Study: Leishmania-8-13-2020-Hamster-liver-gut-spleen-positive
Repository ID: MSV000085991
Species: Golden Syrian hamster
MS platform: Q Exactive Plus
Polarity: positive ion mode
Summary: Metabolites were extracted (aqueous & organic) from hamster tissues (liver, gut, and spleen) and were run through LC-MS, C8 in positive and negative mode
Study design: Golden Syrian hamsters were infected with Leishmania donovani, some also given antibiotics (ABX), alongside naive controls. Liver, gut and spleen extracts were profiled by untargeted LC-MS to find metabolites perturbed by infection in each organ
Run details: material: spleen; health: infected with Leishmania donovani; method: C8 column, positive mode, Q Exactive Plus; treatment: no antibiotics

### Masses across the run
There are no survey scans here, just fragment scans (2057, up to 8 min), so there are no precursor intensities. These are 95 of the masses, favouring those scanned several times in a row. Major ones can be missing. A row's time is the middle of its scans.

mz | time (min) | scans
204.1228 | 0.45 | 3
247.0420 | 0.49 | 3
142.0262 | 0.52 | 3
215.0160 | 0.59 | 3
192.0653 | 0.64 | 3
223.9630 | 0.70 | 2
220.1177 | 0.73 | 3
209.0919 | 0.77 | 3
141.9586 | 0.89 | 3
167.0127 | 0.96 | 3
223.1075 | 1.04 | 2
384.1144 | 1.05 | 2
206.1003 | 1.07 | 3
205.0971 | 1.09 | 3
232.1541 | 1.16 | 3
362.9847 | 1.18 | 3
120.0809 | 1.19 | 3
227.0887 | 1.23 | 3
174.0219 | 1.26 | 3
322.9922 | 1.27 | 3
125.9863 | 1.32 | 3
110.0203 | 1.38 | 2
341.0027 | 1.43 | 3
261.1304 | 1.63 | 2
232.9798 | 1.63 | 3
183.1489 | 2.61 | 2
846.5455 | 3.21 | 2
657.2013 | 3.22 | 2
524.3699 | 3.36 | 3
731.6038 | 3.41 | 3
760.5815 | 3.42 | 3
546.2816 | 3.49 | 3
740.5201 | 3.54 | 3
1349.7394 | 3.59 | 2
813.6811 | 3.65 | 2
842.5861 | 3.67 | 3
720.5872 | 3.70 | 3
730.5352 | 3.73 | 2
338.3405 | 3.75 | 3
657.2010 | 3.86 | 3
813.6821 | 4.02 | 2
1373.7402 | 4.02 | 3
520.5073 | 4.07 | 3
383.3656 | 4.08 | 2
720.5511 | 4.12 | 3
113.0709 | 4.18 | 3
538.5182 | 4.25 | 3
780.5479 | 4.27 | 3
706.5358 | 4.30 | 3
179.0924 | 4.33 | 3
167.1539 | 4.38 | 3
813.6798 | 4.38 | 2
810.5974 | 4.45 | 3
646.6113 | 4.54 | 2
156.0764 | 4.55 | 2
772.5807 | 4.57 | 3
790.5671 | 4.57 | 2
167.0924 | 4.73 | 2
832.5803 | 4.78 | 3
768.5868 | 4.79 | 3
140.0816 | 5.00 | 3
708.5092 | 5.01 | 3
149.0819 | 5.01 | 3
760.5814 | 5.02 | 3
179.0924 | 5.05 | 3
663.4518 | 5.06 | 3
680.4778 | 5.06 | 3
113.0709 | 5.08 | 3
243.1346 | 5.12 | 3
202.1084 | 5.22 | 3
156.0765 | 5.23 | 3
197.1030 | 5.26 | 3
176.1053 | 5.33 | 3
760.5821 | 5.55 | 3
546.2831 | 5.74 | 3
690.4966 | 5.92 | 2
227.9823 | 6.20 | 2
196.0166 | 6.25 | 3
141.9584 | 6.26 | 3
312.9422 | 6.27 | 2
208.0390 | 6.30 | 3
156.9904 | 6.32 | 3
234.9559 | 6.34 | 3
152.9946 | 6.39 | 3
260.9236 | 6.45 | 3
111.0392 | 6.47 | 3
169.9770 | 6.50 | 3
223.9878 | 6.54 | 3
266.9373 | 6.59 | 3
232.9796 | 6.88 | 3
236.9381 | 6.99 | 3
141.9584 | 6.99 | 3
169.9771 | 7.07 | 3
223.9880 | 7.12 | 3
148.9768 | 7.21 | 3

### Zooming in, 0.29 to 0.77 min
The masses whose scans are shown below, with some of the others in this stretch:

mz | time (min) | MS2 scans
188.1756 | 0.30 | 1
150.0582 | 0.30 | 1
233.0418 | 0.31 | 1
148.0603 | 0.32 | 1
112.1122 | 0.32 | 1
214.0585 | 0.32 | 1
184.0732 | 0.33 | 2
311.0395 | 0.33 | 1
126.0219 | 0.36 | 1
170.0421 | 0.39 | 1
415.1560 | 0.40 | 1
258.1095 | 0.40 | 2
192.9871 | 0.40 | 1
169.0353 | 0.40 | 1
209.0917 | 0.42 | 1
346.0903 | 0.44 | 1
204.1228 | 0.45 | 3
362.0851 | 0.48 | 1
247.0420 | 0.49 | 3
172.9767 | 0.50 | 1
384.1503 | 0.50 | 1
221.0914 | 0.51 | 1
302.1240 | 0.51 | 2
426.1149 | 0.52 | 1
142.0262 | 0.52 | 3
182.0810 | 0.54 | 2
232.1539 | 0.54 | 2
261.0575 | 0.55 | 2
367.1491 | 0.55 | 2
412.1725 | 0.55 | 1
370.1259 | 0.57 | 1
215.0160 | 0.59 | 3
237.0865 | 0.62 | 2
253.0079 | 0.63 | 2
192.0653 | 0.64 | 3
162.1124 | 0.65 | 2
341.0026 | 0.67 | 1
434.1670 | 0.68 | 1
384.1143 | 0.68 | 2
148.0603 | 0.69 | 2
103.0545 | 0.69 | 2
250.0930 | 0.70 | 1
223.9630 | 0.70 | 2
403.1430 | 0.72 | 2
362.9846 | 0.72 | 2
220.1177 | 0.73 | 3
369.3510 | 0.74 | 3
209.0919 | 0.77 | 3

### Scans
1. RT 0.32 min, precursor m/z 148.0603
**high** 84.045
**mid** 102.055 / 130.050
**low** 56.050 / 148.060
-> Putatively glutamic acid (C5H9NO4, [M+H]+): NC(CCC(=O)O)C(=O)O. (Organic acids and derivatives > Carboxylic acids and derivatives).
Peak formulas, by exact mass: 56.050 C3H6N+ loss of C2H4O4; 84.045 C4H6NO+ loss of CH2O2 + H2O; 102.055 C4H8NO2+ loss of CH2O2; 130.050 C5H8NO3+ loss of H2O; 148.060 precursor

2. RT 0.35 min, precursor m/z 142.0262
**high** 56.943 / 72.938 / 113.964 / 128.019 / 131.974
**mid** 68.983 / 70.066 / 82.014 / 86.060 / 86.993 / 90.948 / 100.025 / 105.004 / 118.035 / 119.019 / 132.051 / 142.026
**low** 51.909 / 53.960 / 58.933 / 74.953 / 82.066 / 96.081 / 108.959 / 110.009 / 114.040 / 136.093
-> Likely inorganic or metal-containing ion. This scan alone may not settle the call.

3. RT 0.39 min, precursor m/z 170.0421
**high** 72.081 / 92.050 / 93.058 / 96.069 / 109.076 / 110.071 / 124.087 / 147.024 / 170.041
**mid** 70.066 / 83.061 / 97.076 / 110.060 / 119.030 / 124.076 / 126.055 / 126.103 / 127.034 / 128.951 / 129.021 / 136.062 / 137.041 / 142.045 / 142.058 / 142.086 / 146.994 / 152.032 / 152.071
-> Elutes with scan 1, and the two masses fit one molecule, C5H9NO4, as [M+H]+ there and [M+Na]+ here. That would make the ion C5H9NNaO4+.

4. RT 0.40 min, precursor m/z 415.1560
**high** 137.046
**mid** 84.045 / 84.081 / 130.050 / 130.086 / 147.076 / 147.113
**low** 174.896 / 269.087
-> By mass alone: 147.113 C6H15N2O2+, 147.076 C5H11N2O3+, 130.050 C5H8NO3+, 84.081 C5H10N+, 84.045 C4H6NO+. Often a marker: 84.081 (lysine or pipecolate immonium); isomers are possible.

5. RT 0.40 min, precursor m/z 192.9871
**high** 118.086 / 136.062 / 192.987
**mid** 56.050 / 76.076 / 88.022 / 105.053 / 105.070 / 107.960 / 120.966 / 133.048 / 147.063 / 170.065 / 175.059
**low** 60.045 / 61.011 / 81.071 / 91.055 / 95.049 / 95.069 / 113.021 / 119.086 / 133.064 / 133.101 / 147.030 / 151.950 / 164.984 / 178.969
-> No confident match or formula.

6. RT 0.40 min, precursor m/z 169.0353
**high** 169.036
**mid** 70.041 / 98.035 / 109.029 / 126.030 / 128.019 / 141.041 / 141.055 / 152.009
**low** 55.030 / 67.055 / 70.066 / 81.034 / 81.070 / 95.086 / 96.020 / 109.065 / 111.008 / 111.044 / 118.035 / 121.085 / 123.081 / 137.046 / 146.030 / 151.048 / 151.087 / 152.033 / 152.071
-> [M+H]+ of C5H4N4O3; probably Uric acid, O=c1[nH]c(=O)c2[nH]c(O)nc2[nH]1 or a near isomer.
Ranked candidates for C5H4N4O3 [M+H]+: Uric acid, O=c1[nH]c(=O)c2[nH]c(O)nc2[nH]1 (26%); 7-hydroxy-3H-purine-2,6-dione, O=c1[nH]c(=O)c2c(ncn2O)[nH]1 (8%); 2,4-dihydro-1H-pyrazolo[4,3-d]pyrimidine-3,5,7-trione, O=c1[nH]c(=O)c2[nH][nH]c(=O)c2[nH]1 (6%); 9-hydroxy-3H-purine-2,6-dione, O=c1[nH]c(=O)c2ncn(O)c2[nH]1 (3%); 3-hydroxy-7,9-dihydropurine-2,8-dione, O=c1[nH]c2cnc(=O)n(O)c2[nH]1 (3%); not listed (54%)
Peak formulas, by exact mass: 55.030 C2H3N2+; 96.020 C3H2N3O+ loss of C2H3NO2; 98.035 C3H4N3O+ loss of C2HNO2; 126.030 C4H4N3O2+ loss of HNCO; 141.041 C4H5N4O2+ loss of CO; 152.033 C5H4N4O2+•; 169.036 precursor

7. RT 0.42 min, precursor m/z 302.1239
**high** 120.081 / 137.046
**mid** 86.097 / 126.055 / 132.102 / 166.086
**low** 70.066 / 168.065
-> Candidate ion formulas, none certain: C13H20NO7+ 0.52; C14H24NO2S2+ 0.18. If C13H20NO7+: peaks explained: 166.086 C9H12NO2+, 137.046 C4H9O5+.

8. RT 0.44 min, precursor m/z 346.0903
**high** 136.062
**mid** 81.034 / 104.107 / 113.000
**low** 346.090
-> [M+H]+ of C11H16N5O6P; best candidate, uncertain: COP(=O)(O)OC1CC(n2cnc3c(N)ncnc32)OC1CO.
Ranked candidates for C11H16N5O6P [M+H]+: COP(=O)(O)OC1CC(n2cnc3c(N)ncnc32)OC1CO (68%); not listed (32%)
Peak formulas, by exact mass: 81.034 C5H5O+; 104.107 C5H14NO+; 113.000 CH6O4P+; 346.090 precursor

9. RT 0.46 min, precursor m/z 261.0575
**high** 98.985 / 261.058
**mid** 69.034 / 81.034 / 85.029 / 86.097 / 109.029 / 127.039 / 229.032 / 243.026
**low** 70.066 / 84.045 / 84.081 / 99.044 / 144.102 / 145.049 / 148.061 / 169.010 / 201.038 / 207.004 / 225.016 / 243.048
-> Mass differences fit CH4O to 229.032. By mass alone: 85.029 C4H5O2+, 81.034 C5H5O+, 69.034 C4H5O+.

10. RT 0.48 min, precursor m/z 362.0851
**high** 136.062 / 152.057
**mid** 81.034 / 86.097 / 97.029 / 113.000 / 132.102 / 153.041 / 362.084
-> Ion formula probably C11H17N5O7P+. Likely class: Purine nucleotides.
Peak formulas, by exact mass: 81.034 C5H5O+; 86.097 C5H12N+; 97.029 C5H5O2+; 113.000 CH6O4P+; 132.102 C6H14NO2+; 362.084 precursor

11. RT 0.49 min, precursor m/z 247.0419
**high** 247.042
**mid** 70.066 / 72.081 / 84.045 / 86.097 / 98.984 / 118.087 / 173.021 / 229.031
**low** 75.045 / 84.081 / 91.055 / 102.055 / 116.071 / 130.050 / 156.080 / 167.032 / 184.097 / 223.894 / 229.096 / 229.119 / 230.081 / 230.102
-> Mass differences fit H2O to 229.031.

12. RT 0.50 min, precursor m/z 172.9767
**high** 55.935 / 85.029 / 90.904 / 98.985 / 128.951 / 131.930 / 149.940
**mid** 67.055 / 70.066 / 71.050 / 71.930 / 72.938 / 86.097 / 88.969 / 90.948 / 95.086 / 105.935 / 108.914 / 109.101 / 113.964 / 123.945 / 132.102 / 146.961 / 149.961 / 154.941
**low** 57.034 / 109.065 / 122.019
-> Likely inorganic or metal-containing ion.

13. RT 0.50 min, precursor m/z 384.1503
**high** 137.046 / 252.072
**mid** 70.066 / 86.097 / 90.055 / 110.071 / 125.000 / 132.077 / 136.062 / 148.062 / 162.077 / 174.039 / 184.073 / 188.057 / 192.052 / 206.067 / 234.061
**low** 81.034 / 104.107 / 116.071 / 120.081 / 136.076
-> By mass alone: 110.071 C5H8N3+, 90.055 C3H8NO2+, 86.097 C5H12N+, 70.066 C4H8N+. Candidate ion formulas, none certain: C15H22N5O7+ 0.10.

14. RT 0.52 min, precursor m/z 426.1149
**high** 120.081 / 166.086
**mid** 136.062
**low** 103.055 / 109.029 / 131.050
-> By mass alone: 120.081 C8H10N+. Often a marker: 120.081 (phenylalanine immonium); isomers are possible. Candidate ion formulas, none certain: C20H21NNaO8+ 0.43.

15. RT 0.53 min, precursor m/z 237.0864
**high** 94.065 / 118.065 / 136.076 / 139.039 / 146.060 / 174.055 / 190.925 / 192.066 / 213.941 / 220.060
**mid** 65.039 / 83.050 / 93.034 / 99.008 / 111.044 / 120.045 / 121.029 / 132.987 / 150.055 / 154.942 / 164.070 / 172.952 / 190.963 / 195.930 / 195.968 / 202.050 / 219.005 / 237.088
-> [M+H]+ of C11H12N2O4, probably Formylkynurenine, NC(CC(=O)c1ccccc1NC=O)C(=O)O. Likely class: Organooxygen compounds.
Ranked candidates for C11H12N2O4 [M+H]+: Formylkynurenine, NC(CC(=O)c1ccccc1NC=O)C(=O)O (84%); 4-(2-aminophenyl)-2-formamido-4-oxobutanoic acid, Nc1ccccc1C(=O)CC(NC=O)C(=O)O (9%); not listed (7%)
Peak formulas, by exact mass: 65.039 C5H5+; 83.050 C5H7O+; 93.034 C6H5O+; 94.065 C6H8N+; 99.008 C4H3O3+; 111.044 C6H7O2+; 118.065 C8H8N+; 120.045 C7H6NO+; 121.029 C7H5O2+; 136.076 C8H10NO+; 139.039 C7H7O3+ loss of C4H6N2O; 146.060 C9H8NO+ loss of C2H5NO3; 150.055 C8H8NO2+ loss of C3H5NO2; 164.070 C9H10NO2+ loss of C2H3NO2; 174.055 C10H8NO2+ loss of CH5NO2; 192.066 C10H10NO3+ loss of CH3NO; 202.050 C11H8NO3+ loss of H2O + NH3; 220.060 C11H10NO4+ loss of NH3; 237.088 precursor

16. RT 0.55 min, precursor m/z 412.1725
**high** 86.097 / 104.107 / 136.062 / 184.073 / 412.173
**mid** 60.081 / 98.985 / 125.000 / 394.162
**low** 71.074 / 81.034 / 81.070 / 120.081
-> A weak lead: LPC 8:2;O2, C16H30NO9P, [M+H]+.
Peak formulas, by exact mass: 60.081 C3H10N+; 81.070 C6H9+; 86.097 C5H12N+; 98.985 H4O4P+; 104.107 C5H14NO+; 125.000 C2H6O4P+; 136.062 C4H10NO4+; 184.073 C5H15NO4P+; 394.162 C16H29NO8P+ loss of H2O; 412.173 precursor

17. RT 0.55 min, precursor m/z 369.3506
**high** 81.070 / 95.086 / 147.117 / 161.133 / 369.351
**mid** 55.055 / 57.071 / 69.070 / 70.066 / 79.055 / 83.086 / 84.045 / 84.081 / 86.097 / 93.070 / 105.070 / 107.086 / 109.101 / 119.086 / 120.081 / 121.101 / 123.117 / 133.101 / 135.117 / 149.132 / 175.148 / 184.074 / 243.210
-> By mass alone: 161.133 C12H17+, 149.132 C11H17+, 147.117 C11H15+, 135.117 C10H15+, 133.101 C10H13+, 123.117 C9H15+, 121.101 C9H13+, 120.081 C8H10N+, 119.086 C9H11+, 109.101 C8H13+, 107.086 C8H11+, 105.070 C8H9+, 95.086 C7H11+, 93.070 C7H9+, 86.097 C5H12N+, 84.081 C5H10N+, 84.045 C4H6NO+, 83.086 C6H11+, 81.070 C6H9+, 79.055 C6H7+, 70.066 C4H8N+, 69.070 C5H9+, 57.071 C4H9+, 55.055 C4H7+. Often a marker: 120.081 (phenylalanine immonium), 84.081 (lysine or pipecolate immonium), 84.045 (glutamate or glutamine fragment); isomers are possible.

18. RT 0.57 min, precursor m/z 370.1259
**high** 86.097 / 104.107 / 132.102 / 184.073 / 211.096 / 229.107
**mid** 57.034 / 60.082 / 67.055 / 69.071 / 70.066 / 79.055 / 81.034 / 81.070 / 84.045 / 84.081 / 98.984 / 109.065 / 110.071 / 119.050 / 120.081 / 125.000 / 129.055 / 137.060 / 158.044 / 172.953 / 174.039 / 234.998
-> Mass differences fit C2H8NO4P to 229.107. By mass alone: 120.081 C8H10N+, 109.065 C7H9O+, 104.107 C5H14NO+, 86.097 C5H12N+, 84.081 C5H10N+, 84.045 C4H6NO+, 81.070 C6H9+, 81.034 C5H5O+, 79.055 C6H7+, 70.066 C4H8N+, 69.071 C5H9+, 67.055 C5H7+, 60.082 C3H10N+, 57.034 C3H5O+. Often a marker: 104.107 (choline); isomers are possible. Candidate ion formulas, none certain: C18H21NNaO6+ 0.12.

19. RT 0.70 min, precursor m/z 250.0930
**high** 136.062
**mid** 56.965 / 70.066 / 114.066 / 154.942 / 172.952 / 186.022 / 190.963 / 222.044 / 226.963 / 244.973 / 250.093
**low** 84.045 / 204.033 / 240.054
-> Ion formula probably C10H12N5O3+. May be an in-source fragment.
Peak formulas, by exact mass: 70.066 C4H8N+; 114.066 C4H8N3O+; 136.062 C5H6N5+; 250.093 precursor

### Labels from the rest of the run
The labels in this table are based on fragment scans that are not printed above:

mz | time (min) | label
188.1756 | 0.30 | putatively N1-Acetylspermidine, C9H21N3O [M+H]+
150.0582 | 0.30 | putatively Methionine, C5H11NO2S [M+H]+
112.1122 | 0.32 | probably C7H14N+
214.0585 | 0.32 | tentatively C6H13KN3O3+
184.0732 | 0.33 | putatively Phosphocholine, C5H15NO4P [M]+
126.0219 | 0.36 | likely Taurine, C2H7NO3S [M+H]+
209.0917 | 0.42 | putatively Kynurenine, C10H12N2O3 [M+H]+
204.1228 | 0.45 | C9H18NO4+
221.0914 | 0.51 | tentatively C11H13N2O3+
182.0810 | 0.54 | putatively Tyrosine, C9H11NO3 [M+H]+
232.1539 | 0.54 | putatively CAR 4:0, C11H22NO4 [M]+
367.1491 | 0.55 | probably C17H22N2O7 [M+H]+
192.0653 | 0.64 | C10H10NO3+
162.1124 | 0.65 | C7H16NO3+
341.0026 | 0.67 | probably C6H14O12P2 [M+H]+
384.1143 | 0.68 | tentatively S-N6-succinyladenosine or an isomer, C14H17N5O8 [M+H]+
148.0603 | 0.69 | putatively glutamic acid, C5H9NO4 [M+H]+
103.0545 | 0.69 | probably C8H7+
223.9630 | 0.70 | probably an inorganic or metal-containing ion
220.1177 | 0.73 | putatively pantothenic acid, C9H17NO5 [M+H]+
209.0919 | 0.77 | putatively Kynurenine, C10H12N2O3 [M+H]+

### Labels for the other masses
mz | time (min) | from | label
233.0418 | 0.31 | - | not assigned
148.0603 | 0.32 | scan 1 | putatively glutamic acid, C5H9NO4 [M+H]+
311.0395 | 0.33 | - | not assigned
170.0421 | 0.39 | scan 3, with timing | probably [M+Na]+ of the molecule that gives 148.0603 (putatively glutamic acid)
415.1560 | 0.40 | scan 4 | not assigned
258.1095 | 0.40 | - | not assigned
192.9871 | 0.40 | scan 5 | not assigned
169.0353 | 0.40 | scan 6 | likely Uric acid or an isomer, C5H4N4O3 [M+H]+
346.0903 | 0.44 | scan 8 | tentatively COP(=O)(O)OC1CC(n2cnc3c(N)ncnc32)OC1CO, C11H16N5O6P [M+H]+
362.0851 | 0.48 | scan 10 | tentatively C11H17N5O7P+
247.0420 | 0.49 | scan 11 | not assigned
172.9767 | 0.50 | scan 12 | probably an inorganic or metal-containing ion
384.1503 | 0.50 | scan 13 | not assigned
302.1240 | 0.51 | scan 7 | not assigned
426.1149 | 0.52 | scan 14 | not assigned
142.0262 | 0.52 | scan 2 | probably an inorganic or metal-containing ion
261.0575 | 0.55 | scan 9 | not assigned
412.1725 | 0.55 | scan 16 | tentatively LPC 8:2;O2, C16H30NO9P [M+H]+
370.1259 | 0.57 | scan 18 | not assigned
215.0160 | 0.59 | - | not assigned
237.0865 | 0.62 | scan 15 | likely Formylkynurenine, C11H12N2O4 [M+H]+
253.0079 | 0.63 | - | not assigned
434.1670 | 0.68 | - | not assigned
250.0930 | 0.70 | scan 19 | tentatively C10H12N5O3+
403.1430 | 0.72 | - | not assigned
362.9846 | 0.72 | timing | probably [M+Na]+ of the molecule that gives 341.0026 (C6H14O12P2)
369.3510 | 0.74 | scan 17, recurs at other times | not assigned (perhaps background, or a peak's tail)

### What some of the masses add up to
- At 0.32 min, 2 masses probably come from one molecule, putatively glutamic acid (C5H9NO4): 148.0603 [M+H]+ and 170.0421 [M+Na]+.
- At 0.67 min, 2 masses probably come from one molecule, C6H14O12P2: 341.0026 [M+H]+ and 362.9846 [M+Na]+.